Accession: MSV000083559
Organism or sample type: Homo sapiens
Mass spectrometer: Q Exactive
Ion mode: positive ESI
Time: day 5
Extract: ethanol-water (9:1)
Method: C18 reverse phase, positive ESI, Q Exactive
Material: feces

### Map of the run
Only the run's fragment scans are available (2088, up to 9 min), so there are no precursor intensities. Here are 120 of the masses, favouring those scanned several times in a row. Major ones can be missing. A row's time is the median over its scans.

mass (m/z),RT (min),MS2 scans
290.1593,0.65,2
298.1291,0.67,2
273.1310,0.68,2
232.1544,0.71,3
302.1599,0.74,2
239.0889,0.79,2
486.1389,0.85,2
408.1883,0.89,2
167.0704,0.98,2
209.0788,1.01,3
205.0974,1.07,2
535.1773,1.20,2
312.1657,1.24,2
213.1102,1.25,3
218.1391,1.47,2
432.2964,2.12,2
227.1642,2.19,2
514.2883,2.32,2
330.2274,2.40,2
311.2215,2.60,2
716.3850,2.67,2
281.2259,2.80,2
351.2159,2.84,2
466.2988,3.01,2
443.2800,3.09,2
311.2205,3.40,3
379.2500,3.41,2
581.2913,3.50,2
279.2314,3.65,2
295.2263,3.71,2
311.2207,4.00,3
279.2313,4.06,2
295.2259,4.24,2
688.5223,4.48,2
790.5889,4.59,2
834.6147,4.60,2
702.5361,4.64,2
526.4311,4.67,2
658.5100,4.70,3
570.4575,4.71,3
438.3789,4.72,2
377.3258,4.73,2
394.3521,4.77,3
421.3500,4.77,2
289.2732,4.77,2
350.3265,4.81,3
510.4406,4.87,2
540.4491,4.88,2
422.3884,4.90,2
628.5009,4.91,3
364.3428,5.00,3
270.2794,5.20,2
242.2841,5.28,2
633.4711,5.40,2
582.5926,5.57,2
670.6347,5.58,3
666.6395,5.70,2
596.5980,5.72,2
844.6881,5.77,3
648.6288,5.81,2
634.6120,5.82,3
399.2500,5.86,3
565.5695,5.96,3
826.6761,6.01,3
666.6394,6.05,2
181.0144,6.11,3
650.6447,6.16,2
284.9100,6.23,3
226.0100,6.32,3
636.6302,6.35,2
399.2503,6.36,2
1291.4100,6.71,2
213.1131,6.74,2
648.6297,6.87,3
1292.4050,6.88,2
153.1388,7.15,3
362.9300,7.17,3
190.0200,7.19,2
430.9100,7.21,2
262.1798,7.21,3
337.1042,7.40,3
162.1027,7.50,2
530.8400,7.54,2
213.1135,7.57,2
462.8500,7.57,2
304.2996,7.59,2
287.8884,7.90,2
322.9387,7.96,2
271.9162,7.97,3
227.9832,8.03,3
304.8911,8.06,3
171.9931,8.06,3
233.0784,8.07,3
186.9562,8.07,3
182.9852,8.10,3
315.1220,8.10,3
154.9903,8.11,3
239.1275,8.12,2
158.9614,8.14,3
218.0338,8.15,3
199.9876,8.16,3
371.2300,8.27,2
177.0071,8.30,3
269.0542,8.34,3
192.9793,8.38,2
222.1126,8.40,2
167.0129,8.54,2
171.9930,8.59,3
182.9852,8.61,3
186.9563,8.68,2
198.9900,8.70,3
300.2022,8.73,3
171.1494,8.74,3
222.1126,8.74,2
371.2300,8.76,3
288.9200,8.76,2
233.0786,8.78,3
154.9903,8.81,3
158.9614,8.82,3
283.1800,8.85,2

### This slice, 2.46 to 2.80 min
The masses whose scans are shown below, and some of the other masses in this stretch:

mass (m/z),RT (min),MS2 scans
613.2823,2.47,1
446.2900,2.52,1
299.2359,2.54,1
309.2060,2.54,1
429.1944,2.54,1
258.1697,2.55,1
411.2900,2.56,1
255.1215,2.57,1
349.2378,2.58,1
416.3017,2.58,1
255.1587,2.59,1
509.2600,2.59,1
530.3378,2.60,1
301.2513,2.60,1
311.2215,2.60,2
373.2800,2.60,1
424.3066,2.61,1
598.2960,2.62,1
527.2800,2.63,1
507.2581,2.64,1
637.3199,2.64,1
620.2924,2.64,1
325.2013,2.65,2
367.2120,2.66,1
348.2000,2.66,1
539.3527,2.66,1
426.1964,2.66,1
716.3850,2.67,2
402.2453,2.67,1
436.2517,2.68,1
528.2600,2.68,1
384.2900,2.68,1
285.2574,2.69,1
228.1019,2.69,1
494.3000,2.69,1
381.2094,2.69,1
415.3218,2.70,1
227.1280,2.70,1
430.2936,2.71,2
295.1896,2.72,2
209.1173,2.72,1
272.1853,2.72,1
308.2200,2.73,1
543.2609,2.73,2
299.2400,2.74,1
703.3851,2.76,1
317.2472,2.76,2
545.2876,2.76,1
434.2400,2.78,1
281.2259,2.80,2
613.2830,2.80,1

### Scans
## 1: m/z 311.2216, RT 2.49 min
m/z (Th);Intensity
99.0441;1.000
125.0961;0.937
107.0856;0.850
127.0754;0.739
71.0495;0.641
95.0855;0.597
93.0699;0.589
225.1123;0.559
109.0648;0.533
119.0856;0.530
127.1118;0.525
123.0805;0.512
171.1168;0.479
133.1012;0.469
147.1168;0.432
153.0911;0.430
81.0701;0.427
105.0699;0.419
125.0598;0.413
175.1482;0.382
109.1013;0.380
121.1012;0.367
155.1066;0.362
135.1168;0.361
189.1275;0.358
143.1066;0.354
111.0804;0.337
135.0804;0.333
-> Ion formula C18H31O4+; adduct and structure open. Confidence 0.96.
Fragment ions:
71.0495: C4H7O+
81.0701: C6H9+
93.0699: C7H9+
95.0855: C7H11+
99.0441: C5H7O2+
105.0699: C8H9+
107.0856: C8H11+
109.0648: C7H9O+
109.1013: C8H13+
111.0804: C7H11O+
119.0856: C9H11+
121.1012: C9H13+
123.0805: C8H11O+
125.0598: C7H9O2+
125.0961: C8H13O+
127.0754: C7H11O2+
127.1118: C8H15O+
133.1012: C10H13+
135.0804: C9H11O+
135.1168: C10H15+
143.1066: C8H15O2+
147.1168: C11H15+
153.0911: C9H13O2+
155.1066: C9H15O2+
171.1168: C13H15+
175.1482: C13H19+
225.1123: C12H17O4+ loss of C6H14

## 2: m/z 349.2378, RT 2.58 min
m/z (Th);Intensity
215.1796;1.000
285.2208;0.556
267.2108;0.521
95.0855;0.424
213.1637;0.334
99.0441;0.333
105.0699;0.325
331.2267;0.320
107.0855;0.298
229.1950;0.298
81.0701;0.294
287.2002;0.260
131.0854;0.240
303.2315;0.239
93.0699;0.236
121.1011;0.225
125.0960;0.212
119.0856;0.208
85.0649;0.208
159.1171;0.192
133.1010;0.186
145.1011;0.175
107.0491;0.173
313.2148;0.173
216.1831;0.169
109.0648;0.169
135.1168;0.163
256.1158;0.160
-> Ion C21H33O4+, likely [M+H]+ of C21H32O4; structure open. Confidence 0.85.
Structure candidates for C21H32O4 [M+H]+, most likely first:
CC(=O)C1(O)CCC2C3CCC4CC(O)CCC4(C)C3C(=O)CC21C: 17%
CC(=O)C1CCC2C3CCC4CC(O)CCC4(C)C3C3CC12C(O)O3: 4%
none of these: 79%
Fragment ions:
81.0701: C6H9+
85.0649: C5H9O+
93.0699: C7H9+
95.0855: C7H11+
99.0441: C5H7O2+
105.0699: C8H9+
107.0491: C7H7O+
107.0855: C8H11+
109.0648: C7H9O+
119.0856: C9H11+
121.1011: C9H13+
125.0960: C8H13O+
131.0854: C10H11+
133.1010: C10H13+
135.1168: C10H15+
145.1011: C11H13+
159.1171: C12H15+
213.1637: C16H21+
215.1796: C16H23+
229.1950: C17H25+
267.2108: C20H27+
285.2208: C20H29O+ loss of CH2O2 + H2O
287.2002: C19H27O2+ loss of C2H6O2
303.2315: C20H31O2+ loss of CH2O2
313.2148: C21H29O2+ loss of 2 H2O
331.2267: C21H31O3+ loss of H2O

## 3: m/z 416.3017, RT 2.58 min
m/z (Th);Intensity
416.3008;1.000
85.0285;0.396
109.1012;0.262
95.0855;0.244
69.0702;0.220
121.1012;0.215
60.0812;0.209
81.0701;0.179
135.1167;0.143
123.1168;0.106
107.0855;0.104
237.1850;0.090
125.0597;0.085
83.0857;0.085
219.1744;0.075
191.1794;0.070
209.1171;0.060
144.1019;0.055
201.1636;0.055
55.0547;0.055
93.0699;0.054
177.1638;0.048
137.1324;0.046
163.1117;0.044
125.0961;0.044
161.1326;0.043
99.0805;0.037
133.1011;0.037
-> acylcarnitine; CAR 15:1;O2; C22H41NO6; [M+H]+. The places of the oxygens and of any double bond are not determined.
Fragment ions:
55.0547: C4H7+
60.0812: C3H10N+
69.0702: C5H9+
81.0701: C6H9+
83.0857: C6H11+
85.0285: C4H5O2+
93.0699: C7H9+
95.0855: C7H11+
99.0805: C6H11O+
107.0855: C8H11+
109.1012: C8H13+
121.1012: C9H13+
123.1168: C9H15+
125.0597: C7H9O2+
125.0961: C8H13O+
133.1011: C10H13+
135.1167: C10H15+
137.1324: C10H17+
144.1019: C7H14NO2+
161.1326: C12H17+
163.1117: C11H15O+
177.1638: C13H21+
191.1794: C14H23+
201.1636: C15H21+
209.1171: C12H17O3+
219.1744: C15H23O+
237.1850: C15H25O2+
416.3008: C22H42NO6+ precursor

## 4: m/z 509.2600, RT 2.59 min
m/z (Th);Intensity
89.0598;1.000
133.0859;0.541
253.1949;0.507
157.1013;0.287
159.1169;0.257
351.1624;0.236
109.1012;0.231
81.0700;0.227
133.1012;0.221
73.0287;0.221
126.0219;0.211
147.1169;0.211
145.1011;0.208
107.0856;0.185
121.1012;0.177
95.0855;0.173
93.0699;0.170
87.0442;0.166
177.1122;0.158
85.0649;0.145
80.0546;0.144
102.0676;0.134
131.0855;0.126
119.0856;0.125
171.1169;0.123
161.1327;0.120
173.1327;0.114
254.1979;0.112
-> By mass alone: 173.1327 C13H17+, 171.1169 C13H15+, 161.1327 C12H17+, 159.1169 C12H15+, 157.1013 C12H13+, 147.1169 C11H15+, 145.1011 C11H13+, 133.1012 C10H13+, 131.0855 C10H11+, 121.1012 C9H13+, 119.0856 C9H11+, 109.1012 C8H13+, 107.0856 C8H11+, 95.0855 C7H11+, 93.0699 C7H9+, 89.0598 C4H9O2+, 87.0442 C4H7O2+, 81.0700 C6H9+, 73.0287 C3H5O2+. Possible markers: 89.0598 (polyethylene glycol unit). Formula candidates: C23H41O12+, score 0.37. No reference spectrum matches.

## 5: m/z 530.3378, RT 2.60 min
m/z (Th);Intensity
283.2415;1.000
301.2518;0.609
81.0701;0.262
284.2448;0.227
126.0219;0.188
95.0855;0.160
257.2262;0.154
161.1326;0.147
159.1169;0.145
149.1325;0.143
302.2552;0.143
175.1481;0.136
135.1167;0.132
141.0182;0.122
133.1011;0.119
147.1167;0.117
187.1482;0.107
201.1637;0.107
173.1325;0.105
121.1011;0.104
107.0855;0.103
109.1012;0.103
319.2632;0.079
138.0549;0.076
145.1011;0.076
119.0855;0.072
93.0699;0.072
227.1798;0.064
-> Ion C27H48NO9+, likely [M+NH4]+ of C27H44O9; structure open. Confidence 0.92. Likely class: Steroids and steroid derivatives.
Structure candidates for C27H44O9 [M+NH4]+, most likely first:
Pregnanetriol 3a-O-b-glucuronide, CC(O)C1(O)CCC2C3CCC4CC(OC5OC(C(=O)O)C(O)C(O)C5O)CCC4(C)C3CCC21C: 13%
CC12CCC(O)CC1CCC1C2CCC2(C)C(C(CO)OC3OC(C(=O)O)C(O)C(O)C3O)CCC12: 4%
none of these: 83%
Fragment ions:
81.0701: C6H9+
93.0699: C7H9+
95.0855: C7H11+
107.0855: C8H11+
109.1012: C8H13+
119.0855: C9H11+
121.1011: C9H13+
133.1011: C10H13+
135.1167: C10H15+
141.0182: C6H5O4+
145.1011: C11H13+
147.1167: C11H15+
149.1325: C11H17+
159.1169: C12H15+
161.1326: C12H17+
173.1325: C13H17+
175.1481: C13H19+
187.1482: C14H19+
201.1637: C15H21+
227.1798: C17H23+
257.2262: C19H29+
283.2415: C21H31+
301.2518: C21H33O+
319.2632: C21H35O2+

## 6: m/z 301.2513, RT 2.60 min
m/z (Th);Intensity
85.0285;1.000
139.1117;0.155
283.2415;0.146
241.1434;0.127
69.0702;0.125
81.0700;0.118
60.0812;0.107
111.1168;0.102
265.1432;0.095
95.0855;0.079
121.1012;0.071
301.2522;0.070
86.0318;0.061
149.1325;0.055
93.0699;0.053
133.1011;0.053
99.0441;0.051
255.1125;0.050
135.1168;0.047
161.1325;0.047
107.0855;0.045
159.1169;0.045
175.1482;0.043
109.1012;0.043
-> Ion C21H33O+, likely [M+H]+ of C21H32O; structure open. Much of the strong signal is not assigned to this ion.

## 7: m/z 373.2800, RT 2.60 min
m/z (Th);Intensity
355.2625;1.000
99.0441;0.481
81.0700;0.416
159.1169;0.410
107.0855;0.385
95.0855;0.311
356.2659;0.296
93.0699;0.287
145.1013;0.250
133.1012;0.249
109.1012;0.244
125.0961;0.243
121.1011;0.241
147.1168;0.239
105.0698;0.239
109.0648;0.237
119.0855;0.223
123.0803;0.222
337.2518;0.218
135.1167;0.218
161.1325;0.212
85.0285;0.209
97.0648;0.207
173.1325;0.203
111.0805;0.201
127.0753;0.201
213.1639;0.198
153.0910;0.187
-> By mass alone: 173.1325 C13H17+, 161.1325 C12H17+, 159.1169 C12H15+, 147.1168 C11H15+, 145.1013 C11H13+, 135.1167 C10H15+, 133.1012 C10H13+, 121.1011 C9H13+, 119.0855 C9H11+, 109.1012 C8H13+, 107.0855 C8H11+, 105.0698 C8H9+, 95.0855 C7H11+, 93.0699 C7H9+, 85.0285 C4H5O2+, 81.0700 C6H9+. No confident formula. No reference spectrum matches.

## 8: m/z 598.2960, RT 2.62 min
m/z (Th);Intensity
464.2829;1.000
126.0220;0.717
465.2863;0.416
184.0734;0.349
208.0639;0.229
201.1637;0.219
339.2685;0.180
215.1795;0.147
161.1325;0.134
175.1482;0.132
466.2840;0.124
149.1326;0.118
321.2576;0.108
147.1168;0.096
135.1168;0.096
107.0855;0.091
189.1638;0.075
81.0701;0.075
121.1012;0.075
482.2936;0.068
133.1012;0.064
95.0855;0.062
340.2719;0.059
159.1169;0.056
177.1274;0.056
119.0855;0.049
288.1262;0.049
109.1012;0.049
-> By mass alone: 161.1325 C12H17+, 159.1169 C12H15+, 149.1326 C11H17+, 147.1168 C11H15+, 135.1168 C10H15+, 133.1012 C10H13+, 121.1012 C9H13+, 107.0855 C8H11+, 95.0855 C7H11+, 81.0701 C6H9+. No confident formula. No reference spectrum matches.

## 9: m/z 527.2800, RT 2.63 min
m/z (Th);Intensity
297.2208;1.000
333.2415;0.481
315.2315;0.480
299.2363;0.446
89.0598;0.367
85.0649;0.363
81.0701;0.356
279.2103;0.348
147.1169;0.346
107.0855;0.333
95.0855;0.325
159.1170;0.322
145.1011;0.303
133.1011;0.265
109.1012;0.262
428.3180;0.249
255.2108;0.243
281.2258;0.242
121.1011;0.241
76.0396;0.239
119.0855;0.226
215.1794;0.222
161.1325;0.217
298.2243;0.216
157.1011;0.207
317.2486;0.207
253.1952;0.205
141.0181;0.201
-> By mass alone: 161.1325 C12H17+, 159.1170 C12H15+, 157.1011 C12H13+, 147.1169 C11H15+, 145.1011 C11H13+, 133.1011 C10H13+, 121.1011 C9H13+, 119.0855 C9H11+, 109.1012 C8H13+, 107.0855 C8H11+, 95.0855 C7H11+, 89.0598 C4H9O2+, 81.0701 C6H9+, 76.0396 C2H6NO2+. Possible markers: 89.0598 (polyethylene glycol unit). No confident formula. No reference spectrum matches.

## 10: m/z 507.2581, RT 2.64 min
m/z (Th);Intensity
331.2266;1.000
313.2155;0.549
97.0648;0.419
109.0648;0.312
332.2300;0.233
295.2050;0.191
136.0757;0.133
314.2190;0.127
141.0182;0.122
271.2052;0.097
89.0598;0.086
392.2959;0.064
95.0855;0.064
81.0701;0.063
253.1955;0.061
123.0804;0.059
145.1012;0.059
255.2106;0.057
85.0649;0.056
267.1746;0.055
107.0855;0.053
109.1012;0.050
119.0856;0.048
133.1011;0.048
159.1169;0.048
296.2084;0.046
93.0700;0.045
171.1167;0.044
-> Ion C27H39O9+, likely [M+H]+ of C27H38O9; structure open. Confidence 0.94. Likely class: Steroids and steroid derivatives.
Structure candidates for C27H38O9 [M+H]+, most likely first:
11-Hydroxyprogesterone 11-glucuronide, CC(=O)C1CCC2C3CCC4=CC(=O)CCC4(C)C3C(OC3OC(C(=O)O)C(O)C(O)C3O)CC12C: 26%
none of these: 74%
Fragment ions:
81.0701: C6H9+
85.0649: C5H9O+
89.0598: C4H9O2+
93.0700: C7H9+
95.0855: C7H11+
97.0648: C6H9O+
107.0855: C8H11+
109.0648: C7H9O+
109.1012: C8H13+
119.0856: C9H11+
123.0804: C8H11O+
133.1011: C10H13+
141.0182: C6H5O4+
145.1012: C11H13+
159.1169: C12H15+
171.1167: C13H15+
253.1955: C19H25+
255.2106: C19H27+
267.1746: C19H23O+
271.2052: C19H27O+
295.2050: C21H27O+
313.2155: C21H29O2+
331.2266: C21H31O3+

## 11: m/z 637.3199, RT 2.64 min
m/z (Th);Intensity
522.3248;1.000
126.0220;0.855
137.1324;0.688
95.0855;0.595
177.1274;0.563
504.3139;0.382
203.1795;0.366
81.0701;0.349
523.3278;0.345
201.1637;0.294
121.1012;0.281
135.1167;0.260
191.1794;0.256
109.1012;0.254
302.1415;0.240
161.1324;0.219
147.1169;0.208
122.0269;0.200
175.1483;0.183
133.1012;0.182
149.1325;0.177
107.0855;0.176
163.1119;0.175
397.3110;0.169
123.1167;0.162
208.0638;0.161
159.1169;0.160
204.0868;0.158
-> Ion formula probably C29H53N2O9S2+. Confidence 0.54.
Fragment ions:
81.0701: C6H9+
95.0855: C7H11+
107.0855: C8H11+
109.1012: C8H13+
121.1012: C9H13+
122.0269: C3H8NO2S+
123.1167: C9H15+
126.0220: C2H8NO3S+
133.1012: C10H13+
135.1167: C10H15+
137.1324: C10H17+
147.1169: C11H15+
149.1325: C11H17+
159.1169: C12H15+
161.1324: C12H17+
163.1119: C11H15O+
175.1483: C13H19+
177.1274: C12H17O+
191.1794: C14H23+
201.1637: C15H21+
203.1795: C15H23+
208.0638: C7H14NO4S+
302.1415: C14H24NO4S+
522.3248: C26H52NO5S2+

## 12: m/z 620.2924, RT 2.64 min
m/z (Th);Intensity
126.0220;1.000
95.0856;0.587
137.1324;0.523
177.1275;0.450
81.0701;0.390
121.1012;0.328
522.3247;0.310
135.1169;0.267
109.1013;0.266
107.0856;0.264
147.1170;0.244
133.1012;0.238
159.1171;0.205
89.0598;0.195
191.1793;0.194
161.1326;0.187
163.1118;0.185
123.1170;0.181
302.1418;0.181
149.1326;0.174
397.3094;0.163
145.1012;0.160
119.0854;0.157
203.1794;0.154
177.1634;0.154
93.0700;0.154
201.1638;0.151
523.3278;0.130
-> By mass alone: 161.1326 C12H17+, 159.1171 C12H15+, 149.1326 C11H17+, 147.1170 C11H15+, 145.1012 C11H13+, 137.1324 C10H17+, 135.1169 C10H15+, 133.1012 C10H13+, 123.1170 C9H15+, 121.1012 C9H13+, 119.0854 C9H11+, 109.1013 C8H13+, 107.0856 C8H11+, 95.0856 C7H11+, 93.0700 C7H9+, 89.0598 C4H9O2+, 81.0701 C6H9+. Possible markers: 89.0598 (polyethylene glycol unit). No confident formula. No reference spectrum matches.

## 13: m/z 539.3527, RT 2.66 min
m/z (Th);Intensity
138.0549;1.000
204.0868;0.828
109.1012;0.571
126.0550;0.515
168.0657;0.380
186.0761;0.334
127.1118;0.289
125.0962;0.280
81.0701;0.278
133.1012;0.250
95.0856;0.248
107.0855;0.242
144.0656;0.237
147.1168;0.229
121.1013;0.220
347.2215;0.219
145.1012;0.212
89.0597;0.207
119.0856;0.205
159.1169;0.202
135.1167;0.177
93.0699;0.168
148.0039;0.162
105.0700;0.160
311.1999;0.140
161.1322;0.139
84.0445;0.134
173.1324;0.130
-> By mass alone: 173.1324 C13H17+, 161.1322 C12H17+, 159.1169 C12H15+, 147.1168 C11H15+, 145.1012 C11H13+, 144.0656 C6H10NO3+, 135.1167 C10H15+, 133.1012 C10H13+, 121.1013 C9H13+, 119.0856 C9H11+, 109.1012 C8H13+, 107.0855 C8H11+, 105.0700 C8H9+, 95.0856 C7H11+, 93.0699 C7H9+, 89.0597 C4H9O2+, 84.0445 C4H6NO+, 81.0701 C6H9+. Possible markers: 89.0597 (polyethylene glycol unit). No confident formula. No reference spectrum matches.

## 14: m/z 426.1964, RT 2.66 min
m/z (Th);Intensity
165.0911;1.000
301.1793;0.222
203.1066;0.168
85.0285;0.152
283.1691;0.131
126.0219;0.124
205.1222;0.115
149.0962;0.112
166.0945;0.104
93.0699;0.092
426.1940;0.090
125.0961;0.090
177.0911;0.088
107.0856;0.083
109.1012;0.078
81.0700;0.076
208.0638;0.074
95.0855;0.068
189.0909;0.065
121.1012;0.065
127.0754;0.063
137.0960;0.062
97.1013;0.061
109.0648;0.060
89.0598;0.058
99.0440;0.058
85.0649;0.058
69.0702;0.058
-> By mass alone: 121.1012 C9H13+, 109.1012 C8H13+, 107.0856 C8H11+, 97.1013 C7H13+, 95.0855 C7H11+, 93.0699 C7H9+, 89.0598 C4H9O2+, 85.0285 C4H5O2+, 81.0700 C6H9+, 69.0702 C5H9+. No confident formula. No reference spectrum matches.

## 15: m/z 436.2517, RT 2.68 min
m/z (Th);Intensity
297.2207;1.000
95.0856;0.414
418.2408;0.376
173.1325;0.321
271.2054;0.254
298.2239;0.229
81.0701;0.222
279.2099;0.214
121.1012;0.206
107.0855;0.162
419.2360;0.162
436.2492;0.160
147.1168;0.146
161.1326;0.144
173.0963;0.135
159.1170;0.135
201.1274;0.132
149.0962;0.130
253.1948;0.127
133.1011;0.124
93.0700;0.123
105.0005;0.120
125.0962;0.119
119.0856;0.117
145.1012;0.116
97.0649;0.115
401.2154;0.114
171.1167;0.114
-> Ion C24H38NO4S+, likely [M+H]+ of C24H37NO4S; structure open. Confidence 0.94. Likely class: Steroids and steroid derivatives.
Fragment ions:
81.0701: C6H9+
93.0700: C7H9+
95.0856: C7H11+
97.0649: C6H9O+
105.0005: C3H5O2S+
107.0855: C8H11+
119.0856: C9H11+
121.1012: C9H13+
125.0962: C8H13O+
133.1011: C10H13+
145.1012: C11H13+
147.1168: C11H15+
149.0962: C10H13O+
159.1170: C12H15+
161.1326: C12H17+
171.1167: C13H15+
173.0963: C12H13O+
173.1325: C13H17+
201.1274: C14H17O+
253.1948: C19H25+
271.2054: C19H27O+
279.2099: C21H27+
297.2207: C21H29O+
401.2154: C24H33O3S+ loss of H2O + NH3
418.2408: C24H36NO3S+ loss of H2O
436.2492: C24H38NO4S+ precursor

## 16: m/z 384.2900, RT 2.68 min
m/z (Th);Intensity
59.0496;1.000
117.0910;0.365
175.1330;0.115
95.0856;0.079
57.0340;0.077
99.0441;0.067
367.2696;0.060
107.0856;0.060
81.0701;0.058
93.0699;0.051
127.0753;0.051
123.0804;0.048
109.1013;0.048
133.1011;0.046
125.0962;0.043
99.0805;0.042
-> By mass alone: 107.0856 C8H11+, 95.0856 C7H11+, 93.0699 C7H9+, 81.0701 C6H9+, 59.0496 C3H7O+, 57.0340 C3H5O+. Formula candidates: C25H38NO2+, score 0.44. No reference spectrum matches.

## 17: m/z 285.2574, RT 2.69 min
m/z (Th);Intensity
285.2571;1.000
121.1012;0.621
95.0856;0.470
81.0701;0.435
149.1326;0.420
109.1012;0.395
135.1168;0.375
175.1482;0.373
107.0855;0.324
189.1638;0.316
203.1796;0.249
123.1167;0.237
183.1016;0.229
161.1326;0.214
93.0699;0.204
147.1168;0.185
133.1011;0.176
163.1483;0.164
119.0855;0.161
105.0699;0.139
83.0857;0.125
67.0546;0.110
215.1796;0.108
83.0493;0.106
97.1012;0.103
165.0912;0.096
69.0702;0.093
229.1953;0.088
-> Ion formula C21H33+; adduct and structure open. Confidence 1.00.
Fragment ions:
67.0546: C5H7+
69.0702: C5H9+
81.0701: C6H9+
83.0857: C6H11+
93.0699: C7H9+
95.0856: C7H11+
97.1012: C7H13+
105.0699: C8H9+
107.0855: C8H11+
109.1012: C8H13+
119.0855: C9H11+
121.1012: C9H13+
123.1167: C9H15+
133.1011: C10H13+
135.1168: C10H15+
147.1168: C11H15+
149.1326: C11H17+
161.1326: C12H17+
163.1483: C12H19+
175.1482: C13H19+
189.1638: C14H21+ loss of C7H12
203.1796: C15H23+ loss of C6H10
215.1796: C16H23+ loss of C5H10
229.1953: C17H25+ loss of C4H8
285.2571: C21H33+ precursor

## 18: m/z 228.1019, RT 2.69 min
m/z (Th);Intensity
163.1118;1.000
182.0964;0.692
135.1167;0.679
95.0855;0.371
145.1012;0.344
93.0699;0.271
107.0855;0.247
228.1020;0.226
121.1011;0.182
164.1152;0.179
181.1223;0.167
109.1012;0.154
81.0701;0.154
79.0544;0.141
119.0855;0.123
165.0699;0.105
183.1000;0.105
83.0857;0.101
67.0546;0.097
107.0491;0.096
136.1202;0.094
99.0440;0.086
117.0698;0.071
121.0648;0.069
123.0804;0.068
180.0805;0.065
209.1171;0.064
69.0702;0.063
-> Ion formula probably C11H15FNO3+. Confidence 0.56.
Structure candidates for C11H14FNO3 [M+H]+, most likely first:
o-(2-fluoroethyl)-l-tyrosine, NC(Cc1ccc(OCCF)cc1)C(=O)O: 47%
none of these: 53%
Fragment ions:
67.0546: C5H7+
69.0702: C5H9+
81.0701: C6H9+
83.0857: C6H11+
95.0855: C7H11+
99.0440: C5H7O2+
109.1012: C8H13+
135.1167: C10H15+ loss of CFNO3
163.1118: C11H15O+ loss of FNO2
165.0699: C10H10FO+ loss of CH5NO2
182.0964: C10H13FNO+ loss of CH2O2
228.1020: C11H15FNO3+ precursor

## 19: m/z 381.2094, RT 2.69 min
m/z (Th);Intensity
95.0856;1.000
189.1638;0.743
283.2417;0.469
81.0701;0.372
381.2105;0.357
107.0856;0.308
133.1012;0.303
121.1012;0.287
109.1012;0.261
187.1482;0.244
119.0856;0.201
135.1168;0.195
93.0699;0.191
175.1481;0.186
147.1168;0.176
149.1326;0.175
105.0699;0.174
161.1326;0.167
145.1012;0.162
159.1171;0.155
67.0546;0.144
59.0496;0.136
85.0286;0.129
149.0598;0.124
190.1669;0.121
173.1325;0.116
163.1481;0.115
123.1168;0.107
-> Formula candidates: C21H33O4S+, score 0.51. Top candidate: [M+H]+ of C21H32O4S. Under C21H33O4S+: fragments: 283.2417 C21H31+, 189.1638 C14H21+, 187.1482 C14H19+, 175.1481 C13H19+, 173.1325 C13H17+, 163.1481 C12H19+, 161.1326 C12H17+, 159.1171 C12H15+, 149.1326 C11H17+, 149.0598 C9H9O2+, 147.1168 C11H15+, 145.1012 C11H13+, 135.1168 C10H15+, 133.1012 C10H13+, 123.1168 C9H15+, 121.1012 C9H13+, 119.0856 C9H11+, 109.1012 C8H13+, 107.0856 C8H11+, 105.0699 C8H9+, 95.0856 C7H11+, 93.0699 C7H9+, 85.0286 C4H5O2+, 81.0701 C6H9+, 67.0546 C5H7+, 59.0496 C3H7O+. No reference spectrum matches.

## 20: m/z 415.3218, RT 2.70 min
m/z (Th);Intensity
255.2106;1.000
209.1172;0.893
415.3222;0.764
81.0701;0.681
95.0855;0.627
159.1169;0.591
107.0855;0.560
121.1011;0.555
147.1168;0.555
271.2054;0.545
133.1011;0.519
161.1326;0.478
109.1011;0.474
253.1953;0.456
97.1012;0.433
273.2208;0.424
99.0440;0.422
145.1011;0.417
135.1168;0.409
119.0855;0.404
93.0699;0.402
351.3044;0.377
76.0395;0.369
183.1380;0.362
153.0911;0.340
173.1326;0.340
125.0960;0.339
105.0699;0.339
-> Ion C27H43O3+, likely [M+H]+ of C27H42O3; structure open. Confidence 0.76.
Structure candidates for C27H42O3 [M+H]+, most likely first:
CC1COC23OC4CC5C6CCC7CC(O)CCC7(C)C6CCC5(C)C4C2(C)C3C1: 21%
C=C1C2C(CC3C4CCC5CC(O)CCC5(C)C4CCC32C)OC12CCC(C)CO2: 4%
none of these: 75%
Fragment ions:
81.0701: C6H9+
93.0699: C7H9+
95.0855: C7H11+
97.1012: C7H13+
99.0440: C5H7O2+
105.0699: C8H9+
107.0855: C8H11+
109.1011: C8H13+
119.0855: C9H11+
121.1011: C9H13+
125.0960: C8H13O+
133.1011: C10H13+
135.1168: C10H15+
145.1011: C11H13+
147.1168: C11H15+
153.0911: C9H13O2+
159.1169: C12H15+
161.1326: C12H17+
173.1326: C13H17+
183.1380: C11H19O2+
209.1172: C12H17O3+
253.1953: C19H25+
255.2106: C19H27+
271.2054: C19H27O+
273.2208: C19H29O+
351.3044: C26H39+ loss of CH2O2 + H2O
415.3222: C27H43O3+ precursor

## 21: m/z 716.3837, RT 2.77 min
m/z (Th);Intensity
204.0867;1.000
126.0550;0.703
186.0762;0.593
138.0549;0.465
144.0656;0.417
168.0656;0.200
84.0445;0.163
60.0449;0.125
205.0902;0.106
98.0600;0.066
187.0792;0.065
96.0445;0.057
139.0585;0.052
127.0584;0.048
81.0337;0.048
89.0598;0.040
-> Ion formula probably C35H58NO14+. Confidence 0.74.
Fragment ions:
60.0449: C2H6NO+
81.0337: C5H5O+
84.0445: C4H6NO+
89.0598: C4H9O2+
96.0445: C5H6NO+
98.0600: C5H8NO+
126.0550: C6H8NO2+
138.0549: C7H8NO2+
144.0656: C6H10NO3+
168.0656: C8H10NO3+
186.0762: C8H12NO4+
204.0867: C8H14NO5+

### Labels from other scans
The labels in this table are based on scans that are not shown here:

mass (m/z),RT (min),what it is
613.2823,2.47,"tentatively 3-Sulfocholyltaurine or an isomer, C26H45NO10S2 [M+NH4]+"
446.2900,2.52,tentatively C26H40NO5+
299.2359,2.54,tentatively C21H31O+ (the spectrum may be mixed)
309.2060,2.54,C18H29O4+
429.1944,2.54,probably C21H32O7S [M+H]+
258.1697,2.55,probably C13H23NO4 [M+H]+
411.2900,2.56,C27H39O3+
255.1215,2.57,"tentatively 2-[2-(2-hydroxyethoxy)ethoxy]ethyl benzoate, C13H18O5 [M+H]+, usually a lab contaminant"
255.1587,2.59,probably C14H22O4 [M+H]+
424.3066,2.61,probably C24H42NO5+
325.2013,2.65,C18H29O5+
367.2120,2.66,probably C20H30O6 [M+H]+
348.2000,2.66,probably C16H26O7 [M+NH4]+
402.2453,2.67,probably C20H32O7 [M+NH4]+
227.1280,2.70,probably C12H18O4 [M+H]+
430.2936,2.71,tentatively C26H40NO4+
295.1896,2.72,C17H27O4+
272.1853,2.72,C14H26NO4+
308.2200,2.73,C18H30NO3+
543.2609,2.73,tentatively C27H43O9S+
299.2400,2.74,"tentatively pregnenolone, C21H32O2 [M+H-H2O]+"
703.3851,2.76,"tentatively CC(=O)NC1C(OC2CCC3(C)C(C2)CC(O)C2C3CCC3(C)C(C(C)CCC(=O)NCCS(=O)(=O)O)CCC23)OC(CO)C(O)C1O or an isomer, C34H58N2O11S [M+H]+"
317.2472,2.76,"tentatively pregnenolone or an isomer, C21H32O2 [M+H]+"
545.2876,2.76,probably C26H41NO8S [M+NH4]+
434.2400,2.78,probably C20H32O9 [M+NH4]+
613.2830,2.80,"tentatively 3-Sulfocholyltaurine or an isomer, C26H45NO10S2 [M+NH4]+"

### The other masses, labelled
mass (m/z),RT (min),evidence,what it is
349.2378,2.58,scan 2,probably C21H32O4 [M+H]+
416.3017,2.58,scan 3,"CAR 15:1;O2, C22H41NO6 [M+H]+"
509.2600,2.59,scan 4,unassigned
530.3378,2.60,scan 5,probably C27H44O9 [M+NH4]+
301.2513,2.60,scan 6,probably C21H32O [M+H]+ (the spectrum may be mixed)
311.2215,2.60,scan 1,C18H31O4+
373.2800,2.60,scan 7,unassigned
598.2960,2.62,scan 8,unassigned
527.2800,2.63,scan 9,unassigned
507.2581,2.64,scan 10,probably C27H38O9 [M+H]+
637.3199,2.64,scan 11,tentatively C29H53N2O9S2+
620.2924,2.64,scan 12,unassigned
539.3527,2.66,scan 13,unassigned
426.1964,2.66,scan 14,unassigned
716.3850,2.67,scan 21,tentatively C35H58NO14+
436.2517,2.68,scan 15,probably C24H37NO4S [M+H]+
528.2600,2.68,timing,probably [M+H]+ of the molecule that gives 545.2876 (C26H41NO8S)
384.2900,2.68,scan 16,unassigned
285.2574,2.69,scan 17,C21H33+
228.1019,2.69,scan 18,tentatively C11H15FNO3+
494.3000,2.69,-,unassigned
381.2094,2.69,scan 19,unassigned
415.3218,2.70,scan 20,probably C27H42O3 [M+H]+
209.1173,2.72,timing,probably [M+H-H2O]+ of the molecule that gives 227.1280 (C12H18O4)
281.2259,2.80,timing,probably [M+H-2H2O]+ of the molecule that gives 317.2472 (tentatively pregnenolone or an isomer)

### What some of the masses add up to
- At 2.70 min, 2 masses probably come from one molecule, C12H18O4: 227.1280 [M+H]+ and 209.1173 [M+H-H2O]+.
- At 2.76 min, 2 masses probably come from one molecule, tentatively pregnenolone or an isomer (C21H32O2): 317.2472 [M+H]+ and 281.2259 [M+H-2H2O]+.
- At 2.76 min, 2 masses probably come from one molecule, C26H41NO8S: 545.2876 [M+NH4]+ and 528.2600 [M+H]+.